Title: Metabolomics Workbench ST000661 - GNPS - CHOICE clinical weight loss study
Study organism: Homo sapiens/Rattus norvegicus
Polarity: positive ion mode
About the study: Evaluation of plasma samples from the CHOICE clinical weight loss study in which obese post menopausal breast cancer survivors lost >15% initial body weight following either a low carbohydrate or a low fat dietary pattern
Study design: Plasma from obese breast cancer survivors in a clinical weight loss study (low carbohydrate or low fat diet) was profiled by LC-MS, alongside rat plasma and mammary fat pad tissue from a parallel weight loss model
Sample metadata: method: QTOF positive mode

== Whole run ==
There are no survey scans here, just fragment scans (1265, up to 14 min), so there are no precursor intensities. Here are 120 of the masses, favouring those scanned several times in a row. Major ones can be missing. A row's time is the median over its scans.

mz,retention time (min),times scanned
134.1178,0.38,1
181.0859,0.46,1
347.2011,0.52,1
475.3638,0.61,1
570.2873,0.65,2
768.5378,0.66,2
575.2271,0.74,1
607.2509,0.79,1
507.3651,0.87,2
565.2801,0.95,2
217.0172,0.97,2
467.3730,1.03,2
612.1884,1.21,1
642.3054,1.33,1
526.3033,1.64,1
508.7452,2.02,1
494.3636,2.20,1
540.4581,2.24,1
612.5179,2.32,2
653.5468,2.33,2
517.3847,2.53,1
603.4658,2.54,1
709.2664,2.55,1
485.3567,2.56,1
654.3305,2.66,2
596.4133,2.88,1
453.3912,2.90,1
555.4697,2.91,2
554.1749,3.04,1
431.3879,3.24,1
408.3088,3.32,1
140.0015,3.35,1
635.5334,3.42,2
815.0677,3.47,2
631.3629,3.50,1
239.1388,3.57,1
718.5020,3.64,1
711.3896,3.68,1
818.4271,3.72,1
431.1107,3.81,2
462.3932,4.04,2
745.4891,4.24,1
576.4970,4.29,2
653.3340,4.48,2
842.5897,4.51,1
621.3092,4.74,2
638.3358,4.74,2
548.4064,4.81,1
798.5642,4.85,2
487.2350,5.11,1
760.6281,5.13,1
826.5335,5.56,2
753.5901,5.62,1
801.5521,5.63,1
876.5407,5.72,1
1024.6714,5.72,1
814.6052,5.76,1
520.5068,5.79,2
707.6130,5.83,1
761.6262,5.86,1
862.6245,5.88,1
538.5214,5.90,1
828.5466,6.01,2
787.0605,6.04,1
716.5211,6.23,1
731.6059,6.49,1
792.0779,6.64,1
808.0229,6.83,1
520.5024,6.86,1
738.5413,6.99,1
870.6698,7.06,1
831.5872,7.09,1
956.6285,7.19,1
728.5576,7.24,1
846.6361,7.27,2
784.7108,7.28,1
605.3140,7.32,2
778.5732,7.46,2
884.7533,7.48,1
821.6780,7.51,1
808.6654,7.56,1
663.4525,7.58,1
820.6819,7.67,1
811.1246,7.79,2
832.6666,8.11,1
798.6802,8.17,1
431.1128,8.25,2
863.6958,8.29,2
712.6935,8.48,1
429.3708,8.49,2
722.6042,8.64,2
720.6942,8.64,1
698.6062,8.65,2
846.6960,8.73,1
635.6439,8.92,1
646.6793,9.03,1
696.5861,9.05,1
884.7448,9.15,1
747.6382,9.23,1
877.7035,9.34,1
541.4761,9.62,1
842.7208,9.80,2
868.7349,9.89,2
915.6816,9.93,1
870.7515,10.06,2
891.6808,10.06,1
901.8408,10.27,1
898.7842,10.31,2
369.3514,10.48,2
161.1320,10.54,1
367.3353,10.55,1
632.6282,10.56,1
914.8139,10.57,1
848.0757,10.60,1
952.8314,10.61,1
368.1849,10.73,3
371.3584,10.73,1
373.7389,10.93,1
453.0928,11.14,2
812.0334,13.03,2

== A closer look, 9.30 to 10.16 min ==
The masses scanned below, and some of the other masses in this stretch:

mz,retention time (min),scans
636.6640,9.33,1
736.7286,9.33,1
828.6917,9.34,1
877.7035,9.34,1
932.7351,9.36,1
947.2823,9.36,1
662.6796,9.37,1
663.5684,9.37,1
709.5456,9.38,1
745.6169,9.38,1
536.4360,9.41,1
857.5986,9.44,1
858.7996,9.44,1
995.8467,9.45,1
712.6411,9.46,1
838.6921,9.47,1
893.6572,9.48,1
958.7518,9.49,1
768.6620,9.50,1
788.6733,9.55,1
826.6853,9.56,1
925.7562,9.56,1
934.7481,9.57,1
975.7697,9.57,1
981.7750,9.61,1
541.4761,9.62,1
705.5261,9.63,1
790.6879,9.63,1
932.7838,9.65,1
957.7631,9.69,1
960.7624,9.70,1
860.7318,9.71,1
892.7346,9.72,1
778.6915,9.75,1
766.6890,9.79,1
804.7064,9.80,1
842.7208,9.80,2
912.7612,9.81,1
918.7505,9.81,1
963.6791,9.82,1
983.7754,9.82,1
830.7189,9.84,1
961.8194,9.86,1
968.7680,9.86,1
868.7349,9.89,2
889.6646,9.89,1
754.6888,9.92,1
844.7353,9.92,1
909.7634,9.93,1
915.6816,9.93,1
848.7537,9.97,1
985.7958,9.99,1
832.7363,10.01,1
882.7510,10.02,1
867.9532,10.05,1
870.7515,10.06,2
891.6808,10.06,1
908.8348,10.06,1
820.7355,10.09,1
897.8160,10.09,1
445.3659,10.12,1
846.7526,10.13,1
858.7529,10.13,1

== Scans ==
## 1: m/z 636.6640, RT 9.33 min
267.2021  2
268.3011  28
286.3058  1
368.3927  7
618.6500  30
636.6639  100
Ion formula C42H86NO2+; adduct and structure open. This scan alone may not settle the call.

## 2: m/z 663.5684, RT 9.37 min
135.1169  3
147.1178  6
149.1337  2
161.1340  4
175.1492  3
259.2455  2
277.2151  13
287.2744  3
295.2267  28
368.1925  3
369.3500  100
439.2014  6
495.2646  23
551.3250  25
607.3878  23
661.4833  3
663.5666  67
Ion C45H75O3+, likely [M+H]+ of C45H74O3; structure open. (p = 0.97). Likely class: Steroids and steroid derivatives.
Peak formulas, by exact mass: 147.1178 = C11H15+ | 277.2151 = C18H29O2+ | 295.2267 = C18H31O3+ | 369.3500 = C27H45+ | 663.5666 = precursor

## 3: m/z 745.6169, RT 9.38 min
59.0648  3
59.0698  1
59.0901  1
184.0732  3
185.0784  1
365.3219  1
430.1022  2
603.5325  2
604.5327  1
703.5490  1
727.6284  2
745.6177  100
sphingomyelin; SM 37:1;O2; C42H85N2O6P; [M+H]+.
Peak formulas, by exact mass: 184.0732 = C5H15NO4P+ | 365.3219 = C27H41+ | 745.6177 = precursor

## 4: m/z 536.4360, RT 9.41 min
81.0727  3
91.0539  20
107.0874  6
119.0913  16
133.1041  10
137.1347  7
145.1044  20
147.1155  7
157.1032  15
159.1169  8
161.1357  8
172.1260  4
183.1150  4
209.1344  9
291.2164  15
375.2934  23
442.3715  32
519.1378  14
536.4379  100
Low-mass fragments fit 159.1169 C12H15+, 91.0539 C7H7+. Possible markers: 91.0539 (benzyl or tropylium).

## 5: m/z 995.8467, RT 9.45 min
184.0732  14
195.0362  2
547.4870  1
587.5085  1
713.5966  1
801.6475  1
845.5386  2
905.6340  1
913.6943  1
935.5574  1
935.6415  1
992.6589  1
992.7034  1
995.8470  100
[M]+ of C59H116N2O7P; a weak lead is CCCCCCCCC=CCCCCCCCCCCCC(=O)NC(COP(=O)(O)OCC[N+](C)(C)C)C(C=CCCCCCCCCCCCCC)OC(=O)CCCCCCCCCCCCC or something close to it. (p = 0.51).
Peak formulas, by exact mass: 184.0732 = C5H15NO4P+ | 713.5966 = C41H82N2O5P+ | 801.6475 = C45H90N2O7P+ | 995.8470 = precursor

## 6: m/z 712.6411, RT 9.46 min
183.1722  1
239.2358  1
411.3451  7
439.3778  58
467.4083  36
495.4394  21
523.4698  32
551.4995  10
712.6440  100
Level 3: TG 40:0 | C43H82O6 | [M+NH4]+.
Peak formulas, by exact mass: 411.3451 = C25H47O4+ | 439.3778 = C27H51O4+ | 467.4083 = C29H55O4+ | 495.4394 = C31H59O4+ | 523.4698 = C33H63O4+ | 712.6440 = precursor

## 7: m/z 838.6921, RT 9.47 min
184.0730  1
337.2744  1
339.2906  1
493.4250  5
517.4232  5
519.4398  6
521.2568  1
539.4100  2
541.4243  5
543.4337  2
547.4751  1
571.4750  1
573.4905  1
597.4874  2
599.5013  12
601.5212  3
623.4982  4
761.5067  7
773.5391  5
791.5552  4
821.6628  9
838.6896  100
triacylglycerol; TG 50:7; C53H88O6; [M+NH4]+.
Peak formulas, by exact mass: 337.2744 = C21H37O3+ | 339.2906 = C21H39O3+ | 493.4250 = C31H57O4+ | 517.4232 = C33H57O4+ | 519.4398 = C33H59O4+ | 539.4100 = C35H55O4+ | 541.4243 = C35H57O4+ | 571.4750 = C37H63O4+ | 573.4905 = C37H65O4+ | 597.4874 = C39H65O4+ | 599.5013 = C39H67O4+ | 601.5212 = C39H69O4+ | 821.6628 = C53H89O6+ loss of NH3 | 838.6896 = precursor

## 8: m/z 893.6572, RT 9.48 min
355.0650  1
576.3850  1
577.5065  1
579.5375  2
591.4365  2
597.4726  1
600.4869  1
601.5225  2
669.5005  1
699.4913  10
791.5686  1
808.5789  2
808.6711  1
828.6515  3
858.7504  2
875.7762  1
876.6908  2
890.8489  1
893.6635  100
Tentative composition C57H90NaO6+. Another ion of the same compound would help confirm this.

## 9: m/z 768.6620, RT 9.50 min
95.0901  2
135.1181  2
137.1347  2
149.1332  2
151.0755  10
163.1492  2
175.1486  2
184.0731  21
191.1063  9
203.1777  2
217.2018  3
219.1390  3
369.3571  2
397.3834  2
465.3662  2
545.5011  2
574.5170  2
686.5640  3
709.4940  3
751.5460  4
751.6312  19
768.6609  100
Low-mass fragments fit 163.1492 C12H19+, 149.1332 C11H17+, 135.1181 C10H15+.

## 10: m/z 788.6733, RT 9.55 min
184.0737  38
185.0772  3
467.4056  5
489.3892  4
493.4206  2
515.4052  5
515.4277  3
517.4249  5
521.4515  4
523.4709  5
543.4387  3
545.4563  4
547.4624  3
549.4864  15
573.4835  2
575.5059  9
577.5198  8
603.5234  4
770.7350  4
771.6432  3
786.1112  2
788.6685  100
triacylglycerol; TG 46:4; C49H86O6; [M+NH4]+.
Peak formulas, by exact mass: 515.4277 = C30H59O6+ | 517.4249 = C33H57O4+ | 523.4709 = C33H63O4+ | 543.4387 = C35H59O4+ | 545.4563 = C35H61O4+ | 549.4864 = C35H65O4+ | 575.5059 = C37H67O4+ | 577.5198 = C37H69O4+ | 603.5234 = C38H69NO4+• | 788.6685 = precursor

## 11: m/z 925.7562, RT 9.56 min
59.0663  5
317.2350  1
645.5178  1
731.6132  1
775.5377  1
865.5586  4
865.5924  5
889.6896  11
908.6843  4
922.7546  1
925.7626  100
Ion formula C57H101N2O7+; adduct and structure open. Another ion of the same compound would help confirm this.

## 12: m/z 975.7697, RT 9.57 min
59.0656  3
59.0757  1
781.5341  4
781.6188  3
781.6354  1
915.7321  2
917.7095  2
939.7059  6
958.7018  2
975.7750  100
Tentative composition C61H103N2O7+. Another ion of the same compound would help confirm this.

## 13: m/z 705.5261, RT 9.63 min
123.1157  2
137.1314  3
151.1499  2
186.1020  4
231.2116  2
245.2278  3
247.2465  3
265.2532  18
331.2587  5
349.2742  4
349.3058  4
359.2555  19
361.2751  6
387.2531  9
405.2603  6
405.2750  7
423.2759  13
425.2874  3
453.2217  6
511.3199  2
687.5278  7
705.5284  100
Tentative composition C42H73O8+. This scan alone may not settle the call.

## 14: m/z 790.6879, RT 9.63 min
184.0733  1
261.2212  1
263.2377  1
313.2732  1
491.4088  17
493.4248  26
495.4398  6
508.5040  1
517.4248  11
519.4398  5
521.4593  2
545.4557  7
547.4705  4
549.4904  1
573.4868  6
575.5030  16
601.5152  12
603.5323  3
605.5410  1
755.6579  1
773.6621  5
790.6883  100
Level 3: TG 46:3 | C49H88O6 | [M+NH4]+. Only the total of carbons and double bonds is known.
Peak formulas, by exact mass: 491.4088 = C31H55O4+ | 493.4248 = C31H57O4+ | 495.4398 = C31H59O4+ | 517.4248 = C33H57O4+ | 519.4398 = C33H59O4+ | 521.4593 = C33H61O4+ | 545.4557 = C35H61O4+ | 547.4705 = C35H63O4+ | 573.4868 = C37H65O4+ | 575.5030 = C37H67O4+ | 601.5152 = C39H69O4+ | 603.5323 = C39H71O4+ | 773.6621 = C49H89O6+ loss of NH3 | 790.6883 = precursor

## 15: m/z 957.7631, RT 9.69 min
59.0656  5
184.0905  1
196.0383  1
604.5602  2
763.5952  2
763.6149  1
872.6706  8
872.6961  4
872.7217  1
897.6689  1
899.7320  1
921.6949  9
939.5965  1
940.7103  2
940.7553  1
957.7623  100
Tentative composition C61H101N2O6+. Another ion of the same compound would help confirm this.

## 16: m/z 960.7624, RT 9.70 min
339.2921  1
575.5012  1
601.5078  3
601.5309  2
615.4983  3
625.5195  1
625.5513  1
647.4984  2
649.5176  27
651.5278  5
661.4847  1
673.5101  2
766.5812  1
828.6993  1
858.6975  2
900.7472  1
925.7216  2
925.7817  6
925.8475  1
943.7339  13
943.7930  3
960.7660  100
Tentative composition C61H102NO7+. Another ion of the same compound would help confirm this. (p = 0.60).
Peak formulas, by exact mass: 575.5012 = C37H67O4+ | 601.5309 = C43H69O+ | 615.4983 = C39H67O5+ | 649.5176 = C43H69O4+ | 661.4847 = C43H65O5+ | 828.6993 = C59H90NO+ | 858.6975 = C56H92NO5+ | 900.7472 = C59H98NO5+ loss of C2H4O2 | 943.7339 = C61H99O7+ loss of NH3 | 960.7660 = precursor

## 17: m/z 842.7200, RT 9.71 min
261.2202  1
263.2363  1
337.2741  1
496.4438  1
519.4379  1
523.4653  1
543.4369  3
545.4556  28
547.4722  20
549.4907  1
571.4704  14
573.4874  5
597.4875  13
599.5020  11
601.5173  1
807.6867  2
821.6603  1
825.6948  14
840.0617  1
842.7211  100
[M+NH4]+ of TG 50:5, C53H92O6 (rule-based lipid annotation).
Peak formulas, by exact mass: 261.2202 = C18H29O+ | 545.4556 = C35H61O4+ | 547.4722 = C35H63O4+ | 571.4704 = C37H63O4+ | 573.4874 = C37H65O4+ | 597.4875 = C39H65O4+ | 599.5020 = C39H67O4+ | 601.5173 = C39H69O4+ | 807.6867 = C53H91O5+ loss of H2O + NH3 | 825.6948 = C53H93O6+ loss of NH3 | 842.7211 = precursor

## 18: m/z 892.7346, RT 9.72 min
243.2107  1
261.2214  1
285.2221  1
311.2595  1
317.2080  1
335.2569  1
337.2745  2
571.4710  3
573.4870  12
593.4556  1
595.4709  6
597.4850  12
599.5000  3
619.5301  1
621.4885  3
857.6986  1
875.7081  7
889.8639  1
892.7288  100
Level 3: TG 54:8 | C57H94O6 | [M+NH4]+. Only the total of carbons and double bonds is known.
Peak formulas, by exact mass: 243.2107 = C18H27+ | 261.2214 = C18H29O+ | 285.2221 = C20H29O+ | 311.2595 = C19H35O3+ | 335.2569 = C21H35O3+ | 337.2745 = C21H37O3+ | 571.4710 = C37H63O4+ | 573.4870 = C37H65O4+ | 593.4556 = C39H61O4+ | 595.4709 = C39H63O4+ | 597.4850 = C39H65O4+ | 599.5000 = C39H67O4+ | 619.5301 = C39H71O5+ | 621.4885 = C41H65O4+ | 857.6986 = C57H93O5+ loss of H2O + NH3 | 875.7081 = C57H95O6+ loss of NH3

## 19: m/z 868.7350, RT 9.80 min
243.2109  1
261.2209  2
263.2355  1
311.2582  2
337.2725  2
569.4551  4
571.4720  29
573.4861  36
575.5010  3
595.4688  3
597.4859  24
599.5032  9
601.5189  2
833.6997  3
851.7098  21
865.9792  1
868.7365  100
Lipid: TG 52:6 (C55H94O6, [M+NH4]+). Only the total of carbons and double bonds is known.
Peak formulas, by exact mass: 261.2209 = C18H29O+ | 311.2582 = C19H35O3+ | 337.2725 = C21H37O3+ | 569.4551 = C37H61O4+ | 571.4720 = C37H63O4+ | 573.4861 = C37H65O4+ | 575.5010 = C37H67O4+ | 595.4688 = C39H63O4+ | 597.4859 = C39H65O4+ | 599.5032 = C39H67O4+ | 601.5189 = C39H69O4+ | 833.6997 = C55H93O5+ loss of H2O + NH3 | 851.7098 = C55H95O6+ loss of NH3 | 868.7365 = precursor

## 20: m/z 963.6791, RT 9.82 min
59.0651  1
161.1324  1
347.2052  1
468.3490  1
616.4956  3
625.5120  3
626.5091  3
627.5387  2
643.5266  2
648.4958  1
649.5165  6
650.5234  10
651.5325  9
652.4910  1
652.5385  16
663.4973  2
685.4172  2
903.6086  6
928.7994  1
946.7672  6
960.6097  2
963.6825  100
Tentative composition C61H96KO6+.
Peak formulas, by exact mass: 161.1324 = C12H17+ | 616.4956 = C41H69KO+• | 625.5120 = C43H70K+ | 626.5091 = C44H66O2+• | 627.5387 = C41H71O4+ | 963.6825 = precursor

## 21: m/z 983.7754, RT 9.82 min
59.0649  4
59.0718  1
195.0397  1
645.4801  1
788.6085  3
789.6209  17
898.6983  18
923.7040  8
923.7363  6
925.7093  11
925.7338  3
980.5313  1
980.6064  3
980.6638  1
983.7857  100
Tentative composition C63H103N2O6+. Another ion of the same compound would help confirm this. (p = 0.80).
Peak formulas, by exact mass: 788.6085 = C50H80N2O5+• | 898.6983 = C58H92NO6+ loss of C5H11N | 923.7040 = C60H93NO6+• | 923.7363 = C61H97NO5+• | 925.7093 = C59H93N2O6+ loss of C4H10 | 983.7857 = precursor

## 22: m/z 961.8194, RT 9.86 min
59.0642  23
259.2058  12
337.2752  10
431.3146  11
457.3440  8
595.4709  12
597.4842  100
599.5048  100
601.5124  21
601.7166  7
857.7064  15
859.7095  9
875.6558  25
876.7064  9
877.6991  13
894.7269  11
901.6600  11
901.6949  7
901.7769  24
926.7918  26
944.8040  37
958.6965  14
Tentative composition C63H109O6+.
Peak formulas, by exact mass: 259.2058 = C18H27O+ | 337.2752 = C21H37O3+ | 431.3146 = C27H43O4+ | 457.3440 = C33H45O+ | 595.4709 = C39H63O4+ | 597.4842 = C39H65O4+ | 599.5048 = C39H67O4+

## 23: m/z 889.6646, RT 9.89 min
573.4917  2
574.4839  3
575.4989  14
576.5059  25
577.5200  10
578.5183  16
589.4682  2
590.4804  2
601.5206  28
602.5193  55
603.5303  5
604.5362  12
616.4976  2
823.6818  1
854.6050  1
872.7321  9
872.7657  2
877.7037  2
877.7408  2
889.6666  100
Appears at about the same time as scan 19, and together they fit one molecule, C55H94O6, as [M+NH4]+ there and [M+K]+ here. So this ion is probably C55H94KO6+.
Peak formulas, by exact mass: 575.4989 = C39H68K+ | 576.5059 = C39H69K+• | 577.5200 = C37H69O4+ | 578.5183 = C39H71K+• | 601.5206 = C39H69O4+ | 602.5193 = C41H71K+• | 603.5303 = C41H72K+ | 604.5362 = C41H73K+• | 889.6666 = precursor

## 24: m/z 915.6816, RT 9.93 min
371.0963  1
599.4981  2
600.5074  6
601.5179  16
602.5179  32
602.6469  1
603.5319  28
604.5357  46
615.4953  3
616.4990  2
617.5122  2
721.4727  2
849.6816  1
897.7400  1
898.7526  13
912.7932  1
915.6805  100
Likely siloxane background ion. This scan alone may not settle the call. (p = 0.93)

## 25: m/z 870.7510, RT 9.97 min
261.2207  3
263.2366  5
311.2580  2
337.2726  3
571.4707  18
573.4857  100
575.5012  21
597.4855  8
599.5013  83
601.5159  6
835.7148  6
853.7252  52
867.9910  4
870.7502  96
Lipid: TG 52:5 (C55H96O6, [M+NH4]+).
Peak formulas, by exact mass: 263.2366 = C18H31O+ | 571.4707 = C37H63O4+ | 573.4857 = C37H65O4+ | 575.5012 = C37H67O4+ | 597.4855 = C39H65O4+ | 599.5013 = C39H67O4+ | 601.5159 = C39H69O4+ | 835.7148 = C55H95O5+ loss of H2O + NH3 | 853.7252 = C55H97O6+ loss of NH3 | 870.7502 = precursor

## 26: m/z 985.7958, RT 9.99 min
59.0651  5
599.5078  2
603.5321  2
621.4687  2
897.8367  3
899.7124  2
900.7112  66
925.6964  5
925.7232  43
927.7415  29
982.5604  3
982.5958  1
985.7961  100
Tentative composition C63H105N2O6+. Another ion of the same compound would help confirm this. (p = 0.67).
Peak formulas, by exact mass: 900.7112 = C58H94NO6+ loss of C5H11N | 925.7232 = C61H97O6+ loss of C2H8N2 | 927.7415 = C61H99O6+ loss of C2H6N2 | 985.7961 = precursor

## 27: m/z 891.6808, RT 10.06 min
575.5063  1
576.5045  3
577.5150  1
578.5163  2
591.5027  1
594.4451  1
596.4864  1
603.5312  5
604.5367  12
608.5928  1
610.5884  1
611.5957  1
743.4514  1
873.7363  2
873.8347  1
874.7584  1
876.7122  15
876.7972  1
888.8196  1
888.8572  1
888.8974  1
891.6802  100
Comes out with scan 25, and the two masses fit one molecule, C55H96O6, as [M+NH4]+ there and [M+K]+ here. So this ion is probably C55H96KO6+.
Peak formulas, by exact mass: 575.5063 = C37H67O4+ | 576.5045 = C39H69K+• | 577.5150 = C39H70K+ | 578.5163 = C39H71K+• | 604.5367 = C41H73K+• | 611.5957 = C39H79O4+ | 891.6802 = precursor

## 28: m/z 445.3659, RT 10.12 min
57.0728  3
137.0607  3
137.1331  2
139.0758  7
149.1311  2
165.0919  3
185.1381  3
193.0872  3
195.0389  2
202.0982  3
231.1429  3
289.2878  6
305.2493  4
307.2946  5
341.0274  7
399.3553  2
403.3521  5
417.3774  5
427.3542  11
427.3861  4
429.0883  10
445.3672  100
Tentative composition C29H49O3+.

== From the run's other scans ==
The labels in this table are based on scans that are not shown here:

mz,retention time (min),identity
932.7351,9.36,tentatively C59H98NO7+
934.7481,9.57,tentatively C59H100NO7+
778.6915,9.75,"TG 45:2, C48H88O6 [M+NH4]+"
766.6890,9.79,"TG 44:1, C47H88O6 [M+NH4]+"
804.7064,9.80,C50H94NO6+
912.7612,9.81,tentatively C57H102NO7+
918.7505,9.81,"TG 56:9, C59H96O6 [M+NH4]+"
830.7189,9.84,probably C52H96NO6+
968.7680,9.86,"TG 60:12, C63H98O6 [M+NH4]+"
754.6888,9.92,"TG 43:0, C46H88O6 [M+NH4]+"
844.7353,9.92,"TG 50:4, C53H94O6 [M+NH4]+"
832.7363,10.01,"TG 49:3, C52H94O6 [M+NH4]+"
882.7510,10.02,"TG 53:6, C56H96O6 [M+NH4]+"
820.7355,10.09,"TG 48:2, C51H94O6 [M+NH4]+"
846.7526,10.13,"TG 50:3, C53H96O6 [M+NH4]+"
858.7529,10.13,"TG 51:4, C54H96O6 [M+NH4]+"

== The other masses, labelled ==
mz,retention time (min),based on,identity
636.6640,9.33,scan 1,probably C42H86NO2+
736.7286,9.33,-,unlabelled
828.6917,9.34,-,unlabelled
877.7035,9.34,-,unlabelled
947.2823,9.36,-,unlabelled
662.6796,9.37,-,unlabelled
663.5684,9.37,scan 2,probably C45H74O3 [M+H]+
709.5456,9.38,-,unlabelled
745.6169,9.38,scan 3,"SM 37:1;O2, C42H85N2O6P [M+H]+"
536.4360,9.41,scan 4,unlabelled
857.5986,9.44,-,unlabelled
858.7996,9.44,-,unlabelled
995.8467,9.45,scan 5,"tentatively CCCCCCCCC=CCCCCCCCCCCCC(=O)NC(COP(=O)(O)OCC[N+](C)(C)C)C(C=CCCCCCCCCCCCCC)OC(=O)CCCCCCCCCCCCC or an isomer, C59H116N2O7P [M]+"
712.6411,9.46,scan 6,"TG 40:0, C43H82O6 [M+NH4]+"
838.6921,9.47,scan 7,"TG 50:7, C53H88O6 [M+NH4]+"
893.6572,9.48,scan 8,tentatively C57H90NaO6+
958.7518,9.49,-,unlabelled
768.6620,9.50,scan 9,unlabelled
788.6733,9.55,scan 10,"TG 46:4, C49H86O6 [M+NH4]+"
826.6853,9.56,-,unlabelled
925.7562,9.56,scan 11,probably C57H101N2O7+
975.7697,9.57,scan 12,tentatively C61H103N2O7+
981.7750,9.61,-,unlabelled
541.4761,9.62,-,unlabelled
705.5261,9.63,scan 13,tentatively C42H73O8+
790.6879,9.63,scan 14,"TG 46:3, C49H88O6 [M+NH4]+"
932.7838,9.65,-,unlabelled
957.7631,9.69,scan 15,tentatively C61H101N2O6+
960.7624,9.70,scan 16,tentatively C61H102NO7+
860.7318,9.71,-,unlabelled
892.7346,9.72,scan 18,"TG 54:8, C57H94O6 [M+NH4]+"
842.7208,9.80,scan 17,"TG 50:5, C53H92O6 [M+NH4]+"
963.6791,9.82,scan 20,tentatively C61H96KO6+
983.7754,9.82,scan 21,tentatively C63H103N2O6+
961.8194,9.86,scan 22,tentatively C63H109O6+
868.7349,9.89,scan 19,"TG 52:6, C55H94O6 [M+NH4]+"
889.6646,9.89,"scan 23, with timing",probably [M+K]+ of the molecule that gives 868.7349 (TG 52:6)
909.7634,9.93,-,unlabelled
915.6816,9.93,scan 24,probably a siloxane background ion
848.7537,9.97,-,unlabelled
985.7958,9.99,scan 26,tentatively C63H105N2O6+
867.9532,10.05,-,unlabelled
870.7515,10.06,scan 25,"TG 52:5, C55H96O6 [M+NH4]+"
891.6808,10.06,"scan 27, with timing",probably [M+K]+ of the molecule that gives 870.7515 (TG 52:5)
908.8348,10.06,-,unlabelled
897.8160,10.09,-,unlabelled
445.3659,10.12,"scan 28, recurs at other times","tentatively C29H49O3+ (perhaps background, or a peak's tail)"

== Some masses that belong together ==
- At 9.89 min, 2 masses probably come from one molecule, TG 52:6 (C55H94O6): 868.7349 [M+NH4]+ and 889.6646 [M+K]+.
- At 10.06 min, 2 masses probably come from one molecule, TG 52:5 (C55H96O6): 870.7515 [M+NH4]+ and 891.6808 [M+K]+.